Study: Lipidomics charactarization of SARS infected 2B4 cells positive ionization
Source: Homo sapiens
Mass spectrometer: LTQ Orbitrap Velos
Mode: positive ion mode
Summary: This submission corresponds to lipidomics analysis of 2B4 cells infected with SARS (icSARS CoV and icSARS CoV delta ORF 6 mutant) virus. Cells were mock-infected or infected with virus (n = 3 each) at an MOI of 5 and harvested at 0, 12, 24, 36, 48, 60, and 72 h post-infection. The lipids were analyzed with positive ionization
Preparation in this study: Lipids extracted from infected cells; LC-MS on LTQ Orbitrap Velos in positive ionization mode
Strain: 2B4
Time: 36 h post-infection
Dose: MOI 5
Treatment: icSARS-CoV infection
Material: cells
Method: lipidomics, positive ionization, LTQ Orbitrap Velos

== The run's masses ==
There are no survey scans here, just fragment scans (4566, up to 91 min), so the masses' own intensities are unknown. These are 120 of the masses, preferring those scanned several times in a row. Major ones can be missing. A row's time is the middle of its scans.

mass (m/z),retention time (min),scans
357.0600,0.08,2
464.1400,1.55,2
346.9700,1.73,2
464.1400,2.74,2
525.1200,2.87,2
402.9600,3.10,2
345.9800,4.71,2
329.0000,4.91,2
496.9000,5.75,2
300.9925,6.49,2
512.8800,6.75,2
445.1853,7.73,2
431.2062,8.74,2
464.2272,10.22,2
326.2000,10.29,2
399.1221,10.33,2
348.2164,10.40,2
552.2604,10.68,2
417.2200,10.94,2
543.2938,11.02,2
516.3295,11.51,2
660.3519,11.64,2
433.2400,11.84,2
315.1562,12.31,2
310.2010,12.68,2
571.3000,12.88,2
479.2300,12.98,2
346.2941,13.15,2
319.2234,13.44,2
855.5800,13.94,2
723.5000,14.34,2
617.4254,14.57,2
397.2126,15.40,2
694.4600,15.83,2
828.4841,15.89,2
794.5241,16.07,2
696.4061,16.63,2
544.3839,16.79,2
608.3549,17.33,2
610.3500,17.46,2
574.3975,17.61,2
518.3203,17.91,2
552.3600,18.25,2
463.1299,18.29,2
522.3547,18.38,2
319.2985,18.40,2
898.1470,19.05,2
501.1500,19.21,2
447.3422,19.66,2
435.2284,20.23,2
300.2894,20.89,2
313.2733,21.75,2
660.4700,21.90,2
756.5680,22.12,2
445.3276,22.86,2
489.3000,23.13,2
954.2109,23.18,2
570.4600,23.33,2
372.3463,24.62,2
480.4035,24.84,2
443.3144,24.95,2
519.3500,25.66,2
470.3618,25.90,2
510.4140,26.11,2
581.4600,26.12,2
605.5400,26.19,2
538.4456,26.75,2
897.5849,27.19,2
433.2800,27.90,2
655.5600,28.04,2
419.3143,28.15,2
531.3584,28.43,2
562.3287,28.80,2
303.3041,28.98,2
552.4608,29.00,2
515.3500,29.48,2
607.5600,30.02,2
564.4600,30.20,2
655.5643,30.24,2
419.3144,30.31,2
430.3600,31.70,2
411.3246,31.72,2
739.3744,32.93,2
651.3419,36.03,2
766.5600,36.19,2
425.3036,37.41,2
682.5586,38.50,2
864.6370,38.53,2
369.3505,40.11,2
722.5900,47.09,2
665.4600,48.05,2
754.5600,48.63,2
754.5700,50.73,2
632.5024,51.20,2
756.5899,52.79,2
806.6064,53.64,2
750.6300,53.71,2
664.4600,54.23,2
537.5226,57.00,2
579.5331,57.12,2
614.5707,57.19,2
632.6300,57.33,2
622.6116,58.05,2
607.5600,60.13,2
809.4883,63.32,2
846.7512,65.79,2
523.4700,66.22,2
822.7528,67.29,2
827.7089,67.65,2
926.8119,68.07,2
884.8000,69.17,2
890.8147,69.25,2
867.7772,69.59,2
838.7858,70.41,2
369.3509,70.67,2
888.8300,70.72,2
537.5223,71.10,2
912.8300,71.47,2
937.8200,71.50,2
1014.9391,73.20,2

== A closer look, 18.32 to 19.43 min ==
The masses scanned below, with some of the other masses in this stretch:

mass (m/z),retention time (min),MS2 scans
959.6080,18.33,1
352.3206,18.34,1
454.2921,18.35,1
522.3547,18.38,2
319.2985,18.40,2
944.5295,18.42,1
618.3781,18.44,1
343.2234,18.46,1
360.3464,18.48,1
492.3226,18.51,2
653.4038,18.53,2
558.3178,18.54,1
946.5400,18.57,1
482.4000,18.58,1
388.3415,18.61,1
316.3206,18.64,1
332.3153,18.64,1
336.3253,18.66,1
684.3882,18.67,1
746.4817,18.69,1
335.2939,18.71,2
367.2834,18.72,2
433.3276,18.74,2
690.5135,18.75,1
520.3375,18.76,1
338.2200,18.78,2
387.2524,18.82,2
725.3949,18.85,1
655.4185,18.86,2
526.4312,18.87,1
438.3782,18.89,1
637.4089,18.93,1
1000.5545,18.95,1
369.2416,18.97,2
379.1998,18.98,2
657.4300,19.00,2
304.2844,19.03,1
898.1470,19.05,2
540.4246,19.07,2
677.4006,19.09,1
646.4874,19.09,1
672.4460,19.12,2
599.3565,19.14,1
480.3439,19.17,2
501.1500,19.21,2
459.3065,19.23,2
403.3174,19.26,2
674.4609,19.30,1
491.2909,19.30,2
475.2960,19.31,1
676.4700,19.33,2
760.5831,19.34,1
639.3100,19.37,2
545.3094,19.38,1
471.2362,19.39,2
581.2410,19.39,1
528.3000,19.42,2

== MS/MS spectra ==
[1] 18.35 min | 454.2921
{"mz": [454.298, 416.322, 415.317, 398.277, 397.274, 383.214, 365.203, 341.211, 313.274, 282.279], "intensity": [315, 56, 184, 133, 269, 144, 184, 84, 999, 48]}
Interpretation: LPE 16:0, C21H44NO7P, [M+H]+; lysophosphatidylethanolamine by its class-specific fragments.

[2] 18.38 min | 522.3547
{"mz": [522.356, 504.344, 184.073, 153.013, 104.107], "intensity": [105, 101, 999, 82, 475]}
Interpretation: Fragment formulas: 504.344 C26H51NO6P+, 184.073 C5H15NO4P+, 104.107 C5H14NO+. Lipid: LPC 18:1 (C26H52NO7P, [M+H]+). Double-bond position and branching are not determined.

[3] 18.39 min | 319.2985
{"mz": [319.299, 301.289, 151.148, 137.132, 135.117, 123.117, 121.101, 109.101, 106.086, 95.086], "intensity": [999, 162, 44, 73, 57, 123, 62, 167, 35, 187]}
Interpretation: The ion is C22H39O+. Confidence 1.00. Likely class: Fatty Acyls.

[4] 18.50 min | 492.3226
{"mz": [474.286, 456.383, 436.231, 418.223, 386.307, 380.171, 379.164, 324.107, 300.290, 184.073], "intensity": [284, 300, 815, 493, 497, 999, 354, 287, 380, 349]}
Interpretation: The ion is C28H47NO4P+. This ion alone may not settle the call.

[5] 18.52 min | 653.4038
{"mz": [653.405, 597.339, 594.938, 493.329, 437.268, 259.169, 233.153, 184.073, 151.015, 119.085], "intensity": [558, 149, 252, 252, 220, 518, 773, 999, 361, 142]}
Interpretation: By mass alone: 119.085 C9H11+.

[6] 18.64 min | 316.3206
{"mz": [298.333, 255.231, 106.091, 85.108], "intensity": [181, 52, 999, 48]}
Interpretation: Best ion formula, uncertain: C19H42NO2+.

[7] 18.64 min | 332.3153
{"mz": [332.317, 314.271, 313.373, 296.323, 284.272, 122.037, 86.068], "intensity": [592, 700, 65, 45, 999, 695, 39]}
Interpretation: The ion is C19H42NO3+. This scan alone may not settle the call.

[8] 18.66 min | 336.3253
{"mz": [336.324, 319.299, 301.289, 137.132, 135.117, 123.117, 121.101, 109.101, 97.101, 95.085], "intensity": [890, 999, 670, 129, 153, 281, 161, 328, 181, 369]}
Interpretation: Mass differences fit NH3 to 319.299, H2O + NH3 to 301.289. Tentatively the lipid FA 22:2 amide (C22H41NO, [M+H]+). Confidence 0.81.

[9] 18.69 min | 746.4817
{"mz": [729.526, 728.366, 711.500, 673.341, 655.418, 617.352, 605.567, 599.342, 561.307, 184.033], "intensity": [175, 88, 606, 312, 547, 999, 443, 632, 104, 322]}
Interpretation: Mass differences fit C3H9NO2 to 655.418. Tentatively Spinosyn D, CCC1CCCC(OC2CCC(N(C)C)C(C)O2)C(C)C(=O)C2=CC3C(C=C(C)C4CC(OC5OC(C)C(OC)C(OC)C5OC)CC43)C2CC(=O)O1 or a related isomer (C42H67NO10, [M+H]+). Confidence 0.56.

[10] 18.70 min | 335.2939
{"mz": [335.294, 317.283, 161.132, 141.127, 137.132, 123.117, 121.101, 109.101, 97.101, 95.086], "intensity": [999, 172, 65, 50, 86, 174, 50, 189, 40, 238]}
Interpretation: Mass differences fit H2O to 317.283. Likely formula C22H38O2 ([M+H]+, ion C22H39O2+). Confidence 0.85. Likely class: Fatty Acyls.

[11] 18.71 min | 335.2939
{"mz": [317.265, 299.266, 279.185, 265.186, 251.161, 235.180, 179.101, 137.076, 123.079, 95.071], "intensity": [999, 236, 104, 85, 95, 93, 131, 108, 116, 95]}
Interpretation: The ion is C22H39O2+. This scan alone may not settle the call. Much of the strong signal is not assigned to this ion.

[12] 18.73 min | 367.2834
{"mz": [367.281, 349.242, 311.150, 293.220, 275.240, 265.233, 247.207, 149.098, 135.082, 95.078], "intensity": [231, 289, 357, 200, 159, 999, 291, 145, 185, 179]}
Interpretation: The ion is C22H39O4+. This scan alone may not settle the call. Much of the strong signal is not assigned to this ion.

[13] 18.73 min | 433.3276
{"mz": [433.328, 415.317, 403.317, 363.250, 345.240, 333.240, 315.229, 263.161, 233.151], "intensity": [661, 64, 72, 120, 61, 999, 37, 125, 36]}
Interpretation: Formula candidates: C22H45N2O6+, score 0.30; C25H46NaO4+, score 0.23.

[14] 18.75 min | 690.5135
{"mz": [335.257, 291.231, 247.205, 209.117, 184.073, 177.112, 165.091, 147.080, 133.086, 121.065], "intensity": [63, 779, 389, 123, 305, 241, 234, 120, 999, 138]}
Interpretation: Formula candidates: C37H72NO10+, score 0.76. If C37H72NO10+: assigned product ions: 291.231 C19H31O2+, 247.205 C17H27O+.

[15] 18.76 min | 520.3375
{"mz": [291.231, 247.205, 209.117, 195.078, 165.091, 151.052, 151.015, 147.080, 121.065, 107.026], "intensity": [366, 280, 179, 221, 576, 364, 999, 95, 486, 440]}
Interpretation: By mass alone: 121.065 C8H9O+. Formula candidates: C26H51NO7P+, score 0.65. The first would be C26H50NO7P as [M+H]+.

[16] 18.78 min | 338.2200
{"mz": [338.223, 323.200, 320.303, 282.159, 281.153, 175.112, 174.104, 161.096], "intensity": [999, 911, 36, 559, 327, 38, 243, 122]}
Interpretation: Fragment formulas: 282.159 C17H20N3O+, 175.112 C12H15O+, 161.096 C11H13O+. Best ion formula, uncertain: C21H28N3O+. Confidence 0.59.

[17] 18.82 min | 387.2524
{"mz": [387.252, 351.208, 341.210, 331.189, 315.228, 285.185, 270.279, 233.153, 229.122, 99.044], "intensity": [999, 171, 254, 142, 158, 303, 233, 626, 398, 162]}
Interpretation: Mass differences fit C2H6O to 341.210. Fragment formulas: 233.153 C15H21O2+, 229.122 C15H17O2+. Best ion formula, uncertain: C24H35O4+. Confidence 0.75.

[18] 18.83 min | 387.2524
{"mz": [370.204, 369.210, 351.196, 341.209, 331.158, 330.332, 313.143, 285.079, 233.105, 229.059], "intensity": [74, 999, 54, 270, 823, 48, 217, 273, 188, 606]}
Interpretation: Best ion formula, uncertain: C24H35O4+. This scan alone may not settle the call. Much of the strong signal is not assigned to this ion.

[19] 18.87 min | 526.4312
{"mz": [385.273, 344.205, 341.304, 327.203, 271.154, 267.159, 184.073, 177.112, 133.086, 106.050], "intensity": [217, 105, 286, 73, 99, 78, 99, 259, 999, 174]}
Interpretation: Likely formula C27H56O8 ([M+NH4]+, ion C27H60NO8+). Confidence 0.84. Likely class: Organooxygen compounds. This scan alone may not settle the call.
Ranked candidates for C27H56O8 [M+NH4]+: CCCCCCCCCCCCCOCCOCCOCCOCCOCCOCCOCCO 19%; CC(C)CCCCCCCCCCOCCOCCOCCOCCOCCOCCOCCO 12%; something else 69%

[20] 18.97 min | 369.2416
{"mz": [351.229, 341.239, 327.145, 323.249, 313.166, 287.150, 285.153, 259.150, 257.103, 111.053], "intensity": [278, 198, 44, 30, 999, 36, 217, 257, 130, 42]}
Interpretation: The ion is C24H33O3+. This scan alone may not settle the call. Much of the strong signal is not assigned to this ion.

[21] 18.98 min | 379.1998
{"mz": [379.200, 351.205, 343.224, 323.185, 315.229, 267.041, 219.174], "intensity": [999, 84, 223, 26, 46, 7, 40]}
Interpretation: Mass differences fit CO to 351.205, HCl to 343.224. Best ion formula, uncertain: C20H33ClNaO3+. Confidence 0.57.

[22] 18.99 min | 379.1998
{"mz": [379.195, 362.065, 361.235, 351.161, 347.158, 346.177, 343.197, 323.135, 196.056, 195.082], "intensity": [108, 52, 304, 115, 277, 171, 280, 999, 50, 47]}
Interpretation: Best ion formula, uncertain: C20H33ClNaO3+. This ion alone may not settle the call. Much of the strong signal is not assigned to this ion.

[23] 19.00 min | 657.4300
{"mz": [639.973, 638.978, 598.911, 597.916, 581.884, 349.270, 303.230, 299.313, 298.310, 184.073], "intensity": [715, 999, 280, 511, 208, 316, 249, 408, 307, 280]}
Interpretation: Not annotated.

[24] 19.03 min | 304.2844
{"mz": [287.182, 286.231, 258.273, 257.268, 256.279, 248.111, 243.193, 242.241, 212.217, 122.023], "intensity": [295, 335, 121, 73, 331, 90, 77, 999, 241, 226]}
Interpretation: Best ion formula, uncertain: C17H38NO3+. This scan alone may not settle the call. Much of the strong signal is not assigned to this ion.

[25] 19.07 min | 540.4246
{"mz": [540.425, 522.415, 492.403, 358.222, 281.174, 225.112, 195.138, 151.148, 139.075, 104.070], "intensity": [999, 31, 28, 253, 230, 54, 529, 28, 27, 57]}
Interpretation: Assigned ions: 358.222 C18H32NO6+, 281.174 C16H25O4+, 195.138 C12H19O2+, 104.070 C4H10NO2+. Best ion formula, uncertain: C31H58NO6+. Confidence 0.67.

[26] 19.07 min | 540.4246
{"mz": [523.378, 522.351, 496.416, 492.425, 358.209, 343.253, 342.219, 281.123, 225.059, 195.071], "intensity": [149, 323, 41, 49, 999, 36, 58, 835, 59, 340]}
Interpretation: The ion is C31H58NO6+. This scan alone may not settle the call. Much of the strong signal is not assigned to this ion.

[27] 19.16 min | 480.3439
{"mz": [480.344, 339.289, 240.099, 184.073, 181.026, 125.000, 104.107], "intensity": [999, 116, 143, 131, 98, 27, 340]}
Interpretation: Likely formula C24H50NO6P ([M+H]+, ion C24H51NO6P+). Confidence 0.95. Likely class: Glycerophospholipids.

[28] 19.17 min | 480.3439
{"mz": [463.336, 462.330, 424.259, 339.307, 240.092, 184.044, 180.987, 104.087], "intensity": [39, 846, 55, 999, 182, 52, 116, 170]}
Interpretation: The ion is C24H51NO6P+. This scan alone may not settle the call.

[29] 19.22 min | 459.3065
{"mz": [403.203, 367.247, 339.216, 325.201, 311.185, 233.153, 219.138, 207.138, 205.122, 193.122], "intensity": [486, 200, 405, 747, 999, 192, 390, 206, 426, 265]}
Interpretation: No annotation.

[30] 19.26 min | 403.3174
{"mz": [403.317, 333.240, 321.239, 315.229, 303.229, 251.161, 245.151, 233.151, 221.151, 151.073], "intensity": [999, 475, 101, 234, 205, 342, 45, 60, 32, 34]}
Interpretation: Formula candidates: C24H44NaO3+, score 0.08.

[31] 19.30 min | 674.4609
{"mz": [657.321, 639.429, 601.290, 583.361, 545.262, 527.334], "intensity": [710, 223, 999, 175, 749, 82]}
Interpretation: Best ion formula, uncertain: C39H64NO8+. This scan alone may not settle the call. Much of the strong signal is not assigned to this ion.

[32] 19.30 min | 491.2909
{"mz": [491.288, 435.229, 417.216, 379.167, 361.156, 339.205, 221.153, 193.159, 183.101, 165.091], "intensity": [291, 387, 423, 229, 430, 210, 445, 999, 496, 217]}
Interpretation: Mass differences fit C4H8 to 435.229. Formula candidates: C28H44O5P+, score 0.68; C30H39N2O4+, score 0.32. The first would be C28H43O5P as [M+H]+.

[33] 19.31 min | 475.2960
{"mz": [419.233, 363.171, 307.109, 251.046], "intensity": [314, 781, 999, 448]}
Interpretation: Assigned ions: 363.171 C20H28O4P+, 307.109 C16H20O4P+, 251.046 C12H12O4P+. Likely formula C28H43O4P ([M+H]+, ion C28H44O4P+). Confidence 0.99. Likely class: Organic phosphoric acids and derivatives.
Ranked candidates for C28H43O4P [M+H]+: bis(2,4-ditert-butylphenyl) hydrogen phosphate, CC(C)(C)c1ccc(OP(=O)(O)Oc2ccc(C(C)(C)C)cc2C(C)(C)C)c(C(C)(C)C)c1 36%; something else 64%

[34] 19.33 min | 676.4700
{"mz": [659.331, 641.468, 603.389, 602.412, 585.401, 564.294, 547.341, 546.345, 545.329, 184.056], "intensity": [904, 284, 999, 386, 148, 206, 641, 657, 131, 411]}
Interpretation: Best ion formula, uncertain: C39H64NO8+. What was isolated is the M+2 isotope of that ion.

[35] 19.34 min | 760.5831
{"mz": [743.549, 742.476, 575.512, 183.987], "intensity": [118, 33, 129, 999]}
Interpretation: The ion is C42H83NO8P+. This scan alone may not settle the call.

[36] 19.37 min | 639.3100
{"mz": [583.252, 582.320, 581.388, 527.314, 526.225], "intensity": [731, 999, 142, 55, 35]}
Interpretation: No annotation.

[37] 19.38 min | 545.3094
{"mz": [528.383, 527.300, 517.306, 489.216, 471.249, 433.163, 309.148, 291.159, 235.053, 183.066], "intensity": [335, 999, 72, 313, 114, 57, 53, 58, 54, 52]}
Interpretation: Mass differences fit H2O to 527.300. Best ion formula, uncertain: C31H45O8+. This ion alone may not settle the call. Confidence 0.57.

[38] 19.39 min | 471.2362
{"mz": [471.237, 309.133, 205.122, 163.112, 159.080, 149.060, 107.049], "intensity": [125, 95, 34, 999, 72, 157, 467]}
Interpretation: Likely formula C27H34O7 ([M+H]+, ion C27H35O7+). Confidence 0.76.
Ranked candidates for C27H34O7 [M+H]+: CC(C)(C)c1cc(CCC(=O)OCC2(COC(=O)CCc3ccc(O)cc3)COC2)ccc1O (in silico) 17%; something else 83%

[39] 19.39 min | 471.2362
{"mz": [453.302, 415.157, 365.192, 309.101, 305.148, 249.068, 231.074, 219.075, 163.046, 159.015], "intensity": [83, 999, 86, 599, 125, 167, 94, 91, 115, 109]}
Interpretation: The ion is C27H35O7+. This scan alone may not settle the call. Much of the strong signal is not assigned to this ion.

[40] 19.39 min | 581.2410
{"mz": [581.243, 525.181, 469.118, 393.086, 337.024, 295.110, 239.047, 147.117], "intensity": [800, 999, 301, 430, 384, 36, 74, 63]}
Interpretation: Mass differences fit C4H8 to 525.181. By mass alone: 147.117 C11H15+.

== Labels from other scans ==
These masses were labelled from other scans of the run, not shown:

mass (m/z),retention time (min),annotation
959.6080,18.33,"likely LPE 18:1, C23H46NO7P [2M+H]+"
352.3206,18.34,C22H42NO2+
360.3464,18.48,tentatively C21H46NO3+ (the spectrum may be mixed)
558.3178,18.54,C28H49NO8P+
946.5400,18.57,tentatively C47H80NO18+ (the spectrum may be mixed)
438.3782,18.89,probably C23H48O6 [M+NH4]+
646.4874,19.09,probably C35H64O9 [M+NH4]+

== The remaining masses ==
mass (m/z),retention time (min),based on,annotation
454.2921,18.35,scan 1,"LPE 16:0, C21H44NO7P [M+H]+"
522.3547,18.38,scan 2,"LPC 18:1, C26H52NO7P [M+H]+"
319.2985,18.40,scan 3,C22H39O+
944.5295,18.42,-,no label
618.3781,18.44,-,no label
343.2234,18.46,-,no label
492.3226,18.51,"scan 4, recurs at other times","probably C28H47NO4P+ (perhaps background, or a peak's tail)"
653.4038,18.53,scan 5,no label
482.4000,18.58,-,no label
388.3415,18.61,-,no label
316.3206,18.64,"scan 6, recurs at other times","tentatively C19H42NO2+ (perhaps background, or a peak's tail)"
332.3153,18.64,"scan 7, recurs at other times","probably C19H42NO3+ (perhaps background, or a peak's tail)"
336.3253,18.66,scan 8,"tentatively FA 22:2 amide, C22H41NO [M+H]+, usually a lab contaminant"
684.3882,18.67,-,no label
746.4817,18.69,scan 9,"tentatively Spinosyn D or an isomer, C42H67NO10 [M+H]+"
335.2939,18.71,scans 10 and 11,probably C22H38O2 [M+H]+
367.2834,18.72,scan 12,probably C22H39O4+ (the spectrum may be mixed)
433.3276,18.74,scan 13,no label
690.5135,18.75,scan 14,no label
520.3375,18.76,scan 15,no label
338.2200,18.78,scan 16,tentatively C21H28N3O+
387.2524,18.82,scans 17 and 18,tentatively C24H35O4+
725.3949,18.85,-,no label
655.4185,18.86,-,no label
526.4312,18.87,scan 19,probably C27H56O8 [M+NH4]+
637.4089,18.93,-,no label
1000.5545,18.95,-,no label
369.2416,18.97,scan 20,probably C24H33O3+ (the spectrum may be mixed)
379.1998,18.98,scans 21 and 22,tentatively C20H33ClNaO3+
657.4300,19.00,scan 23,no label
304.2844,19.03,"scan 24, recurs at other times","tentatively C17H38NO3+ (the spectrum may be mixed) (perhaps background, or a peak's tail)"
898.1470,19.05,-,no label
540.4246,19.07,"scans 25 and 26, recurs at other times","tentatively C31H58NO6+ (perhaps background, or a peak's tail)"
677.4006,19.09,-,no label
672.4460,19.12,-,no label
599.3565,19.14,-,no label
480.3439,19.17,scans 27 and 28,probably C24H50NO6P [M+H]+
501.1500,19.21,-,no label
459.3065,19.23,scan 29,no label
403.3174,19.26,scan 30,no label
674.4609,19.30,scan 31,tentatively C39H64NO8+ (the spectrum may be mixed)
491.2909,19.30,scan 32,no label
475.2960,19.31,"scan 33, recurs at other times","probably C28H43O4P [M+H]+ (perhaps background, or a peak's tail)"
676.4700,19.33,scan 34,perhaps an isotope peak of C39H64NO8+
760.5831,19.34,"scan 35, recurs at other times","probably C42H83NO8P+ (perhaps background, or a peak's tail)"
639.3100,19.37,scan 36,no label
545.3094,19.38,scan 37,tentatively C31H45O8+
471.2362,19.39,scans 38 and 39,probably C27H34O7 [M+H]+
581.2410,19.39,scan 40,no label
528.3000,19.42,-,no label